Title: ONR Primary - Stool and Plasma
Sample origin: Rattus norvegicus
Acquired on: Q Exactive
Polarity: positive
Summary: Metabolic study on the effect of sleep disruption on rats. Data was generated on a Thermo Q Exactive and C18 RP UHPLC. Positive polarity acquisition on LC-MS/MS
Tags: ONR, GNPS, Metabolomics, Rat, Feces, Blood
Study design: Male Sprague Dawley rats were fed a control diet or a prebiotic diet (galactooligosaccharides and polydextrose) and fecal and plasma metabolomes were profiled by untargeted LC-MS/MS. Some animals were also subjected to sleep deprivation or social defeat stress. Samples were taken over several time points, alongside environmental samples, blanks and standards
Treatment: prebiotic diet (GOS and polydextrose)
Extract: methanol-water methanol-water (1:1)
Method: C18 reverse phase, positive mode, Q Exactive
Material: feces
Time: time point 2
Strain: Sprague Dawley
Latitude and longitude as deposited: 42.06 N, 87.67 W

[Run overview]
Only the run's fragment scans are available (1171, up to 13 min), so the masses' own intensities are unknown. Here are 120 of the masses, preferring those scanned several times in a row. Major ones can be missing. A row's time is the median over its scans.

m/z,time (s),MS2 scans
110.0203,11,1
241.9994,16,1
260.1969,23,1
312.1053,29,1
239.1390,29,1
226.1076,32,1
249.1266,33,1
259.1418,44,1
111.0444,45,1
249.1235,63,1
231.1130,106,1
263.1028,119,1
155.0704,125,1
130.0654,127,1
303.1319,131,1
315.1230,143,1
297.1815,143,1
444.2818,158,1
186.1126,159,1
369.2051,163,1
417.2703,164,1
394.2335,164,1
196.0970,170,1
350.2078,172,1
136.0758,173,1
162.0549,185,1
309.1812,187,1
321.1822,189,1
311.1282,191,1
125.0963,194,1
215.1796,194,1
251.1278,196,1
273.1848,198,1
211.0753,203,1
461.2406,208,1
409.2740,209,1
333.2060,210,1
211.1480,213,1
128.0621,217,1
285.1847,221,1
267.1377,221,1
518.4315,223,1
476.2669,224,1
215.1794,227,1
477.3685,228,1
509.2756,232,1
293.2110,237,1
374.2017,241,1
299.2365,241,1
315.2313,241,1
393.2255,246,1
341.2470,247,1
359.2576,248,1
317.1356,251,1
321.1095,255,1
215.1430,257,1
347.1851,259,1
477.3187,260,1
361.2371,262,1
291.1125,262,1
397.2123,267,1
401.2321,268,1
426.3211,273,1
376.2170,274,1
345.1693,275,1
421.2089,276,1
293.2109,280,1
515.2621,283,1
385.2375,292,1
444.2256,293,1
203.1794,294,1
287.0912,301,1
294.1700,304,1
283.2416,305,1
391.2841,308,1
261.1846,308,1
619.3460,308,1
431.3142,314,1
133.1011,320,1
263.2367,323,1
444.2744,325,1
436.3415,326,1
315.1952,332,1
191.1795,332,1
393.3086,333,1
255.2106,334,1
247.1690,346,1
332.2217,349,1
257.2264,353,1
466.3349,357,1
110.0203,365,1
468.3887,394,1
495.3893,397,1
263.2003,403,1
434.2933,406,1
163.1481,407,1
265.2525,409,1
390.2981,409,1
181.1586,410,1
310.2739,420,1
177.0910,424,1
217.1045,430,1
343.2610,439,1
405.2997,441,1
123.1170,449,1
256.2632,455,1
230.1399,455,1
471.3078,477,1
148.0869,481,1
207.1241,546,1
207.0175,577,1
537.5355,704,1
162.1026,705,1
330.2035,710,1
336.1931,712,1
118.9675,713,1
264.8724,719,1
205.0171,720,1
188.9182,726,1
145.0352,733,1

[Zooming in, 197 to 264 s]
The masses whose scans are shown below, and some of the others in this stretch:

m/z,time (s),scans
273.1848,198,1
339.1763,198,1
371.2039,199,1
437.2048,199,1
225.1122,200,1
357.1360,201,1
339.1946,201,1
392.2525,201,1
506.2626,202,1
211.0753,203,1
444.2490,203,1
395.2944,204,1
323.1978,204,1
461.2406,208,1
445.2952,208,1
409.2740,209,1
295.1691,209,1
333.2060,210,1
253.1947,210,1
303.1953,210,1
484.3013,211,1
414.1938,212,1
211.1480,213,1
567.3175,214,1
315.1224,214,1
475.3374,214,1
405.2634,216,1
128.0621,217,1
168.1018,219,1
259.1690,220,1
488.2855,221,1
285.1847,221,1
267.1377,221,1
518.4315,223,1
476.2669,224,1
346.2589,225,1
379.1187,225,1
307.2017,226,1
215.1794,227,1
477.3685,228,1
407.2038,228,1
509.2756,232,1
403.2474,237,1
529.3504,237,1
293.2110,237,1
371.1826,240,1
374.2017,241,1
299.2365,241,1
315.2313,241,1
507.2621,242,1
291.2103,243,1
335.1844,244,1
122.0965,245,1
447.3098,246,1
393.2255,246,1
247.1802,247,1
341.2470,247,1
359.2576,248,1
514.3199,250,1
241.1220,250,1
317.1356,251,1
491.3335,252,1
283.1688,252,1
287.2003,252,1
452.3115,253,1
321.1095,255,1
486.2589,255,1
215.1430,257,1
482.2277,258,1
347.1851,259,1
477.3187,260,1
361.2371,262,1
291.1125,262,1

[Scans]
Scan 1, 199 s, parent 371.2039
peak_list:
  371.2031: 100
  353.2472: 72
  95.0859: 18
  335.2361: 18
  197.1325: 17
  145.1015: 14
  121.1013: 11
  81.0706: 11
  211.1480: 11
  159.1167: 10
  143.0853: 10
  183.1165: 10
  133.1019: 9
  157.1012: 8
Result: Best ion formula, uncertain: C17H32NaO7+. Confidence 0.68.
Fragment ions:
- 81.0706: C6H9+
- 95.0859: C7H11+
- 121.1013: C9H13+
- 133.1019: C10H13+
- 143.0853: C11H11+
- 145.1015: C11H13+
- 157.1012: C12H13+
- 159.1167: C12H15+
- 183.1165: C14H15+
- 197.1325: C15H17+
- 211.1480: C16H19+
- 371.2031: C17H32NaO7+ (precursor)

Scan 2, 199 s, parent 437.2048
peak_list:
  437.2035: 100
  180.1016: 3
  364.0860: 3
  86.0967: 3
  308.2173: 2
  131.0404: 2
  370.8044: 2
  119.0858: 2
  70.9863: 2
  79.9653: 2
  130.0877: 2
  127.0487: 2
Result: Ion formula C23H30N2NaO5+; adduct and structure open. This ion alone may not settle the call.

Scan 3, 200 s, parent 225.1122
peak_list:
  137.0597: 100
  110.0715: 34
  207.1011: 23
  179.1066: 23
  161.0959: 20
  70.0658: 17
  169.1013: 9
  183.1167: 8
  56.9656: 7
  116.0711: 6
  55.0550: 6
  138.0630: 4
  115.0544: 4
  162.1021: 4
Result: Neutral losses: H2O to 207.1011, CH2O2 to 179.1066, CH2O2 + H2O to 161.0959. Low-mass fragments fit 161.0959 C11H13O+, 116.0711 C5H10NO2+, 110.0715 C5H8N3+. Possible markers: 110.0715 (histidine immonium).

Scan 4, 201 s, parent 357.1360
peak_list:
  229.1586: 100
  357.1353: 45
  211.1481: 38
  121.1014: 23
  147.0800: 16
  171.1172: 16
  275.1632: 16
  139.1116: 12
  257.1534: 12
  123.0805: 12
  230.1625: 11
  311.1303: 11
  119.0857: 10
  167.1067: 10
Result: Likely formula C17H24O6S ([M+H]+, ion C17H25O6S+). Confidence 0.71.
Fragment ions:
- 119.0857: C9H11+
- 121.1014: C9H13+
- 123.0805: C8H11O+
- 139.1116: C9H15O+
- 147.0800: C10H11O+
- 167.1067: C10H15O2+
- 171.1172: C13H15+
- 211.1481: C16H19+
- 229.1586: C16H21O+
- 257.1534: C17H21O2+
- 357.1353: C17H25O6S+ (precursor)

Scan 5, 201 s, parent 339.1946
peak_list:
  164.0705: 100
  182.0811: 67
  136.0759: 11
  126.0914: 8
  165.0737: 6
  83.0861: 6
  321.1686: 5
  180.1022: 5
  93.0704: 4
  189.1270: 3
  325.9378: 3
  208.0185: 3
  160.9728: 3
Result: Low-mass fragments fit 136.0759 C8H10NO+, 126.0914 C7H12NO+, 83.0861 C6H11+.

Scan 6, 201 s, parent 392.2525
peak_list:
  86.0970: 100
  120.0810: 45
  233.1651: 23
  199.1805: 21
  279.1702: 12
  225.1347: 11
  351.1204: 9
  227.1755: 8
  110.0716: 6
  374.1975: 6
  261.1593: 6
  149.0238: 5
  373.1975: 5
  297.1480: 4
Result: [M+H]+ of C21H33N3O4; a weak lead is Leu-Leu-Phe, CC(C)CC(N)C(=O)NC(CC(C)C)C(=O)NC(Cc1ccccc1)C(=O)O or something close to it. Confidence 0.52.
Structure candidates for C21H33N3O4 [M+H]+, most likely first:
- Leu-Leu-Phe, CC(C)CC(N)C(=O)NC(CC(C)C)C(=O)NC(Cc1ccccc1)C(=O)O, p=21%
- Ile-Leu-Phe, CCC(C)C(N)C(=O)NC(CC(C)C)C(=O)NC(Cc1ccccc1)C(=O)O, p=5%
- Leu-Ile-Phe, CCC(C)C(NC(=O)C(N)CC(C)C)C(=O)NC(Cc1ccccc1)C(=O)O, p=5%
- Ile-Ile-Phe, CCC(C)C(N)C(=O)NC(C(=O)NC(Cc1ccccc1)C(=O)O)C(C)CC, p=4%
- not listed, p=65%
Fragment ions:
- 86.0970: C5H12N+
- 110.0716: C5H8N3+
- 120.0810: C8H10N+
- 149.0238: C8H5O3+
- 199.1805: C11H23N2O+
- 227.1755: C12H23N2O2+
- 233.1651: C14H21N2O+
- 261.1593: C15H21N2O2+
- 279.1702: C15H23N2O3+

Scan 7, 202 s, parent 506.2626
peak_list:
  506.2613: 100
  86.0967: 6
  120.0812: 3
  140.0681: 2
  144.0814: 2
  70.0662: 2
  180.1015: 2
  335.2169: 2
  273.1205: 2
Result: [M+Na]+ of C27H37N3O5; best candidate, uncertain: CC(=O)NCCCCN(CCCNC(=O)CCc1ccc(O)cc1)C(=O)CCc1ccc(O)cc1. This ion alone may not settle the call. Confidence 0.59.
Fragment ions:
- 70.0662: C4H8N+
- 86.0967: C5H12N+
- 120.0812: C8H10N+
- 140.0681: C5H11NNaO2+
- 144.0814: C10H10N+
- 180.1015: C10H14NO2+
- 273.1205: C13H18N2NaO3+
- 506.2613: C27H37N3NaO5+ (precursor)

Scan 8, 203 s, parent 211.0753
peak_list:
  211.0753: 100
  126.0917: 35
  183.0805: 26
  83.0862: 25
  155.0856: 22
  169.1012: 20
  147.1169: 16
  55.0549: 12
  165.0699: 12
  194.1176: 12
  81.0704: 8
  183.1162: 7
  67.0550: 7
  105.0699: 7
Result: Ion formula C14H11O2+; adduct and structure open.

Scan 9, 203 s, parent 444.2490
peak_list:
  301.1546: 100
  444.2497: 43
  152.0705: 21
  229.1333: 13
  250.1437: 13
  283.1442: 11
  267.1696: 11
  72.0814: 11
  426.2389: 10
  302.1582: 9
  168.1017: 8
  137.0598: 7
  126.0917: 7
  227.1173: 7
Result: Likely formula C24H33N3O5 ([M+H]+, ion C24H34N3O5+). Confidence 0.88. Class: Tetrapyrroles and derivatives.
Fragment ions:
- 72.0814: C4H10N+
- 126.0917: C7H12NO+
- 137.0598: C8H9O2+
- 152.0705: C8H10NO2+
- 168.1017: C9H14NO2+
- 229.1333: C14H17N2O+
- 250.1437: C14H20NO3+
- 283.1442: C17H19N2O2+
- 301.1546: C17H21N2O3+
- 426.2389: C24H32N3O4+ loss of H2O
- 444.2497: C24H34N3O5+ (precursor)

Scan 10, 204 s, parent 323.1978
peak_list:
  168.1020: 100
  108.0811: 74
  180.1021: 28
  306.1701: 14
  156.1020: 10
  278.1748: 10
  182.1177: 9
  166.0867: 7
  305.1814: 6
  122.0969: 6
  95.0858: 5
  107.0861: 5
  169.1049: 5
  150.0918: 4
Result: Best ion formula, uncertain: C17H27N2O4+. Confidence 0.64.
Fragment ions:
- 95.0858: C7H11+
- 107.0861: C8H11+
- 108.0811: C7H10N+
- 122.0969: C8H12N+
- 150.0918: C9H12NO+
- 156.1020: C8H14NO2+
- 166.0867: C9H12NO2+
- 168.1020: C9H14NO2+
- 180.1021: C10H14NO2+
- 182.1177: C10H16NO2+
- 278.1748: C16H24NO3+ loss of CH3NO
- 306.1701: C17H24NO4+ loss of NH3

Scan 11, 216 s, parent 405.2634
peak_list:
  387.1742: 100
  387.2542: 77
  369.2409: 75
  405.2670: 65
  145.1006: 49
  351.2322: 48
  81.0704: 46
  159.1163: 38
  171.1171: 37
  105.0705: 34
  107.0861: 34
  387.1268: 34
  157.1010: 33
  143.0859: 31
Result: Likely formula C24H36O5 ([M+H]+, ion C24H37O5+). Confidence 0.70.
Structure candidates for C24H36O5 [M+H]+, most likely first:
- 2beta,3beta-Dihydroxy-6-oxo-5alpha-chol-7-en-24-oic acid, CC(CCC(=O)O)C1CCC2C3=CC(=O)C4CC(O)C(O)CC4(C)C3CCC21C, p=9%
- 3a-7,12-diketo-cholanic-acid, CC(CCC(=O)O)C1CCC2C3C(=O)CC4CC(O)CCC4(C)C3CC(=O)C12C, p=5%
- 3alpha-Hydroxy-11,12-dioxo-5beta-cholan-24-oic Acid, CC(CCC(=O)O)C1CCC2C3CCC4CC(O)CCC4(C)C3C(=O)C(=O)C12C, p=5%
- 3alpha-Hydroxy-1,7-dioxo-5beta-cholan-24-oic Acid, CC(CCC(=O)O)C1CCC2C3C(=O)CC4CC(O)CC(=O)C4(C)C3CCC12C, p=4%
- CC(CC(=O)C(=O)O)C1CCC2C3CCC4CC(O)CCC4(C)C3C(=O)CC12C, p=3%
- not listed, p=74%
Fragment ions:
- 81.0704: C6H9+
- 105.0705: C8H9+
- 107.0861: C8H11+
- 143.0859: C11H11+
- 145.1006: C11H13+
- 157.1010: C12H13+
- 159.1163: C12H15+
- 171.1171: C13H15+
- 351.2322: C24H31O2+ loss of 3 H2O
- 387.2542: C24H35O4+ loss of H2O
- 405.2670: C24H37O5+ (precursor)

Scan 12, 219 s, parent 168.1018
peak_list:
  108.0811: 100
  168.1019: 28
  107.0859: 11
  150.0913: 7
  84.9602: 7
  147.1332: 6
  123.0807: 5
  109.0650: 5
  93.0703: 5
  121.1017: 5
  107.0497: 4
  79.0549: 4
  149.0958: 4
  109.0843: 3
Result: Likely formula C9H13NO2 ([M+H]+, ion C9H14NO2+). Confidence 0.90.
Fragment ions:
- 79.0549: C6H7+ loss of C3H7NO2
- 93.0703: C7H9+ loss of C2H5NO2
- 107.0497: C7H7O+ loss of C2H7NO
- 107.0859: C8H11+ loss of CH3NO2
- 108.0811: C7H10N+ loss of C2H4O2
- 109.0650: C7H9O+ loss of C2H5NO
- 123.0807: C8H11O+ loss of CH3NO
- 150.0913: C9H12NO+ loss of H2O
- 168.1019: C9H14NO2+ (precursor)

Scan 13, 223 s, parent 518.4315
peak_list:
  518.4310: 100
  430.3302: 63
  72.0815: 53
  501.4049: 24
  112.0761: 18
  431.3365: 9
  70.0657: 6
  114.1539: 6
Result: Likely formula C31H55N3O3 ([M+H]+, ion C31H56N3O3+). Confidence 0.98. Class: Steroids and steroid derivatives.
Fragment ions:
- 70.0657: C4H8N+
- 72.0815: C4H10N+
- 112.0761: C6H10NO+
- 501.4049: C31H53N2O3+ loss of NH3
- 518.4310: C31H56N3O3+ (precursor)

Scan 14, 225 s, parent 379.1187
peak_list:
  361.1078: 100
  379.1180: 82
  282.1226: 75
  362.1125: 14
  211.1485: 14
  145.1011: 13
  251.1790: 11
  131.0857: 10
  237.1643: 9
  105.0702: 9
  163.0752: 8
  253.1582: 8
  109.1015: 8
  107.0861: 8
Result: Neutral losses: H2O to 361.1078. Low-mass fragments fit 145.1011 C11H13+, 131.0857 C10H11+, 109.1015 C8H13+, 107.0861 C8H11+, 105.0702 C8H9+. Tentative formulas, best first: C17H24NaO6S+ 0.11.

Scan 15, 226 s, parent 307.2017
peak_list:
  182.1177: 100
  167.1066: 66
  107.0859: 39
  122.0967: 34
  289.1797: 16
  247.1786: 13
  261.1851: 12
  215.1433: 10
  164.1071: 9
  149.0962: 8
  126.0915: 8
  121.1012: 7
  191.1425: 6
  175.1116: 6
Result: Tentative formulas, best first: C17H27N2O3+ 0.59. The first would be C17H26N2O3 as [M+H]+. Under C17H27N2O3+: assigned product ions: 215.1433 C15H19O+, 191.1425 C13H19O+, 182.1177 C10H16NO2+, 175.1116 C12H15O+, 167.1066 C10H15O2+, 164.1071 C10H14NO+, 149.0962 C10H13O+, 126.0915 C7H12NO+, 122.0967 C8H12N+, 121.1012 C9H13+, 107.0859 C8H11+.

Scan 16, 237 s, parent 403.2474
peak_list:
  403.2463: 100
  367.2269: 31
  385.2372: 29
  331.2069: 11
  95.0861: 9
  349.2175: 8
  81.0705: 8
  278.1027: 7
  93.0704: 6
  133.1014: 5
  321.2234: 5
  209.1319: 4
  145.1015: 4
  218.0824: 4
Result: Ion formula C24H35O5+; adduct and structure open. Confidence 1.00. Class: Steroids and steroid derivatives.
Fragment ions:
- 81.0705: C6H9+
- 93.0704: C7H9+
- 95.0861: C7H11+
- 133.1014: C10H13+
- 145.1015: C11H13+
- 209.1319: C16H17+
- 331.2069: C24H27O+
- 349.2175: C24H29O2+ loss of 3 H2O
- 367.2269: C24H31O3+ loss of 2 H2O
- 385.2372: C24H33O4+ loss of H2O
- 403.2463: C24H35O5+ (precursor)

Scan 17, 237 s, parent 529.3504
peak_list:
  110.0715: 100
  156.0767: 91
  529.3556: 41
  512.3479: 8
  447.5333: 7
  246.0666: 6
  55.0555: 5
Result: Best ion formula, uncertain: C30H50NaO6+. This ion alone may not settle the call.

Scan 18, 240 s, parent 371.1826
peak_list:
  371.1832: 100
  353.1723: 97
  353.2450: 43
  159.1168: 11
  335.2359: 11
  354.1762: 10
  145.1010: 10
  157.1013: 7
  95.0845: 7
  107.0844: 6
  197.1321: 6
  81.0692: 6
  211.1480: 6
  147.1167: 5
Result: Likely formula C20H28O5 ([M+Na]+, ion C20H28NaO5+). Confidence 0.93.
Fragment ions:
- 81.0692: C6H9+
- 145.1010: C11H13+
- 147.1167: C11H15+
- 157.1013: C12H13+
- 159.1168: C12H15+
- 197.1321: C15H17+
- 211.1480: C16H19+
- 353.1723: C20H26NaO4+ loss of H2O
- 371.1832: C20H28NaO5+ (precursor)

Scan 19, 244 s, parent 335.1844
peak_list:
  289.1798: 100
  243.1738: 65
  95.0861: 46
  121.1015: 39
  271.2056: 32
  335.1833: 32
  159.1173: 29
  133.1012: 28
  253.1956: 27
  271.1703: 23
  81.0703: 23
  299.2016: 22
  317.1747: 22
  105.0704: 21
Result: Best ion formula, uncertain: C19H27O5+. Confidence 0.69.
Fragment ions:
- 81.0703: C6H9+
- 95.0861: C7H11+
- 105.0704: C8H9+
- 121.1015: C9H13+
- 133.1012: C10H13+
- 159.1173: C12H15+
- 243.1738: C17H23O+ loss of C2H4O4
- 271.1703: C18H23O2+ loss of CH2O2 + H2O
- 289.1798: C18H25O3+ loss of CH2O2
- 317.1747: C19H25O4+ loss of H2O
- 335.1833: C19H27O5+ (precursor)

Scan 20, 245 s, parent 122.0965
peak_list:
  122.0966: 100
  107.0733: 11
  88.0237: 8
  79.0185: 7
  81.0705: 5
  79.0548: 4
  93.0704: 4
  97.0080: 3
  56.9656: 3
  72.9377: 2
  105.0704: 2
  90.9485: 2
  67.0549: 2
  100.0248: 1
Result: Ion formula C8H12N+; adduct and structure open. Confidence 0.99.
Fragment ions:
- 67.0549: C5H7+ loss of C3H5N
- 79.0548: C6H7+ loss of C2H5N
- 81.0705: C6H9+ loss of C2H3N
- 93.0704: C7H9+ loss of CH3N
- 105.0704: C8H9+ loss of NH3
- 107.0733: C7H9N+•
- 122.0966: C8H12N+ (precursor)

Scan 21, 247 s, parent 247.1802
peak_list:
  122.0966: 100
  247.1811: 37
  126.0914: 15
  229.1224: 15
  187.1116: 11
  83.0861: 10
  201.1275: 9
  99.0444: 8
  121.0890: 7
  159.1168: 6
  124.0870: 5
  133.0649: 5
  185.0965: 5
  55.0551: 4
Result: Ion formula C15H23N2O+; adduct and structure open. Confidence 0.98.
Fragment ions:
- 55.0551: C4H7+
- 83.0861: C6H11+
- 122.0966: C8H12N+
- 126.0914: C7H12NO+
- 133.0649: C9H9O+
- 159.1168: C12H15+ loss of C3H8N2O
- 187.1116: C13H15O+ loss of C2H8N2
- 201.1275: C14H17O+ loss of CH6N2
- 247.1811: C15H23N2O+ (precursor)

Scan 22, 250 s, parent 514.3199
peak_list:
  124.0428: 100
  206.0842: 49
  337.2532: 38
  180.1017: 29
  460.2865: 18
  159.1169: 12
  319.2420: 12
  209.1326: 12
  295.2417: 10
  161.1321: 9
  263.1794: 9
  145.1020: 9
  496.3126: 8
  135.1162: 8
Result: Likely formula C27H47NO6S ([M+H]+, ion C27H48NO6S+). Confidence 0.92. Class: Steroids and steroid derivatives.
Structure candidates for C27H47NO6S [M+H]+, most likely first:
- CC(CCC(=O)NCCS(C)(=O)=O)C1CCC2C3C(O)CC4CC(O)CCC4(C)C3CC(O)C12C, p=16%
- CC(CCC(=O)NCCS(C)(=O)=O)C1CCC2C3C(O)C(O)C4CC(O)CCC4(C)C3CCC12C (in silico), p=4%
- not listed, p=80%
Fragment ions:
- 124.0428: C3H10NO2S+
- 135.1162: C10H15+
- 145.1020: C11H13+
- 159.1169: C12H15+
- 161.1321: C12H17+
- 180.1017: C10H14NO2+
- 206.0842: C8H16NO3S+
- 209.1326: C16H17+
- 263.1794: C20H23+
- 319.2420: C24H31+
- 337.2532: C24H33O+

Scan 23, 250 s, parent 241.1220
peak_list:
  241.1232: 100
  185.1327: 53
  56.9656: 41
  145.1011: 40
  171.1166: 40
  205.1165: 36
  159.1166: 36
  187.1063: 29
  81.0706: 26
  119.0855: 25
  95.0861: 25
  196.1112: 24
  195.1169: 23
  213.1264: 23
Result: Ion formula C16H17O2+; adduct and structure open. Confidence 0.91.
Fragment ions:
- 81.0706: C6H9+
- 95.0861: C7H11+
- 119.0855: C9H11+
- 145.1011: C11H13+ loss of C5H4O2
- 159.1166: C12H15+ loss of C4H2O2
- 171.1166: C13H15+ loss of C3H2O2
- 185.1327: C14H17+ loss of C2O2
- 195.1169: C15H15+ loss of CH2O2
- 241.1232: C16H17O2+ (precursor)

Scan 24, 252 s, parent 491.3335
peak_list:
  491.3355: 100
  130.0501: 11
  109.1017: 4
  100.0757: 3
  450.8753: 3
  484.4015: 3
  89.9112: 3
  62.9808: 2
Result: Low-mass fragments fit 130.0501 C5H8NO3+, 109.1017 C8H13+, 100.0757 C5H10NO+.

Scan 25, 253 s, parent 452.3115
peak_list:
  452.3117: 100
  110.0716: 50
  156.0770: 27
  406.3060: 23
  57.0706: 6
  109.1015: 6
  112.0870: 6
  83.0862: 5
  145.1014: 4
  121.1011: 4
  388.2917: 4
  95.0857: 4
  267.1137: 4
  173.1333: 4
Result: Likely formula C24H41N3O5 ([M+H]+, ion C24H42N3O5+). Confidence 0.84.
Structure candidates for C24H41N3O5 [M+H]+, most likely first:
- O=C(O)CCCCCCCCCCCCCCCCC(=O)NC(Cc1cnc[nH]1)C(=O)O (in silico), p=12%
- O=C(CCCCCCCC1OC1CCCCCCCCO)NC(Cc1cnc[nH]1)C(=O)O (in silico), p=4%
- not listed, p=84%
Fragment ions:
- 57.0706: C4H9+
- 83.0862: C6H11+
- 95.0857: C7H11+
- 109.1015: C8H13+
- 110.0716: C5H8N3+
- 112.0870: C5H10N3+
- 121.1011: C9H13+
- 145.1014: C11H13+
- 156.0770: C6H10N3O2+
- 173.1333: C13H17+
- 406.3060: C23H40N3O3+ loss of CH2O2
- 452.3117: C24H42N3O5+ (precursor)

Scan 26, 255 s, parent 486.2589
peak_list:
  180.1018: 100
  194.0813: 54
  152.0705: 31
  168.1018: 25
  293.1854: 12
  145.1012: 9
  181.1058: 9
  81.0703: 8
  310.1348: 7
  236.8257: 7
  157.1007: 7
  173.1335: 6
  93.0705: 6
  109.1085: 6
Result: Likely formula C26H35N3O6 ([M+H]+, ion C26H36N3O6+). Confidence 0.78.
Structure candidates for C26H35N3O6 [M+H]+, most likely first:
- CCC1C(=O)NC(Cc2[nH]c(Cc3[nH]c(C=O)c(C)c3CCC(=O)O)c(CCC(=O)O)c2C)C1C (in silico), p=12%
- not listed, p=88%
Fragment ions:
- 81.0703: C6H9+
- 93.0705: C7H9+
- 145.1012: C11H13+
- 152.0705: C8H10NO2+
- 157.1007: C12H13+
- 168.1018: C9H14NO2+
- 173.1335: C13H17+
- 180.1018: C10H14NO2+
- 194.0813: C10H12NO3+

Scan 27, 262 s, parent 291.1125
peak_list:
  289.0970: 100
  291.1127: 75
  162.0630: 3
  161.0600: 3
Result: Best formula C18H14N2O2 as [M+H]+; not identified further.

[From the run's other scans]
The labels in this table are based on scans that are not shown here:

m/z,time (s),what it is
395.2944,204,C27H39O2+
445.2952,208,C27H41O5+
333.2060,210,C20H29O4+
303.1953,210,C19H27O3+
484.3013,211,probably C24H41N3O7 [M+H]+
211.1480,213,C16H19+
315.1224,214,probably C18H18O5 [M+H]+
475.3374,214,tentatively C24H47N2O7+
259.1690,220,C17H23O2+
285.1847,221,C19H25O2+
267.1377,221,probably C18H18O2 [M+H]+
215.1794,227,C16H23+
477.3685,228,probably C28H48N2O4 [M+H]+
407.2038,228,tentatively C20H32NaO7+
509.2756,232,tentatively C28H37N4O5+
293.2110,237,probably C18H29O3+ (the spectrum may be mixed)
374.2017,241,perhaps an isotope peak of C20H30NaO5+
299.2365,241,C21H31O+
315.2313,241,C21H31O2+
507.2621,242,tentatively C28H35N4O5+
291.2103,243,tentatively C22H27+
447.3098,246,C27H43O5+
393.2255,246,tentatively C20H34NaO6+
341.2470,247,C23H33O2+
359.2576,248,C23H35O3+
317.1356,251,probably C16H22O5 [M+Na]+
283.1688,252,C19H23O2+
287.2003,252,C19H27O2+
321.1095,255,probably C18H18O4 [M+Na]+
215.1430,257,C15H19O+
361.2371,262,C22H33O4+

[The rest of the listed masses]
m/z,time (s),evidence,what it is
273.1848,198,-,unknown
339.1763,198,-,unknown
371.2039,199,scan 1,tentatively C17H32NaO7+
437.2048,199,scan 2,probably C23H30N2NaO5+
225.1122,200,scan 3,unknown
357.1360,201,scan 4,probably C17H24O6S [M+H]+
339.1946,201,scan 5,unknown
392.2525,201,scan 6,"tentatively Leu-Leu-Phe or an isomer, C21H33N3O4 [M+H]+"
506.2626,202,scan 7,"tentatively CC(=O)NCCCCN(CCCNC(=O)CCc1ccc(O)cc1)C(=O)CCc1ccc(O)cc1, C27H37N3O5 [M+Na]+"
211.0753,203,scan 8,probably C14H11O2+
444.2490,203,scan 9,probably C24H33N3O5 [M+H]+
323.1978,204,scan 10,tentatively C17H27N2O4+
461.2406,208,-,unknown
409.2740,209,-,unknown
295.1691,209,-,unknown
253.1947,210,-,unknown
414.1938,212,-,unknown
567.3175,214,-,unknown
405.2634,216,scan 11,probably C24H36O5 [M+H]+
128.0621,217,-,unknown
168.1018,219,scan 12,probably C9H13NO2 [M+H]+
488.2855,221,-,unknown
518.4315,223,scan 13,probably C31H55N3O3 [M+H]+
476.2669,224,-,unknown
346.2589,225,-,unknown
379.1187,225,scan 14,unknown
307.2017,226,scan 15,unknown
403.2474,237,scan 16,C24H35O5+
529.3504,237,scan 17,tentatively C30H50NaO6+
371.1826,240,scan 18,probably C20H28O5 [M+Na]+
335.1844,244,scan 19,tentatively C19H27O5+
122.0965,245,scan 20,C8H12N+
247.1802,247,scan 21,C15H23N2O+
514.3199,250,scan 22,probably C27H47NO6S [M+H]+
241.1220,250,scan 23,C16H17O2+
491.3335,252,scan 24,unknown
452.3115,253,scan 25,probably C24H41N3O5 [M+H]+
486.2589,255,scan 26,probably C26H35N3O6 [M+H]+
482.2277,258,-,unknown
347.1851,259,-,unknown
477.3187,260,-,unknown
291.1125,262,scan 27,probably C18H14N2O2 [M+H]+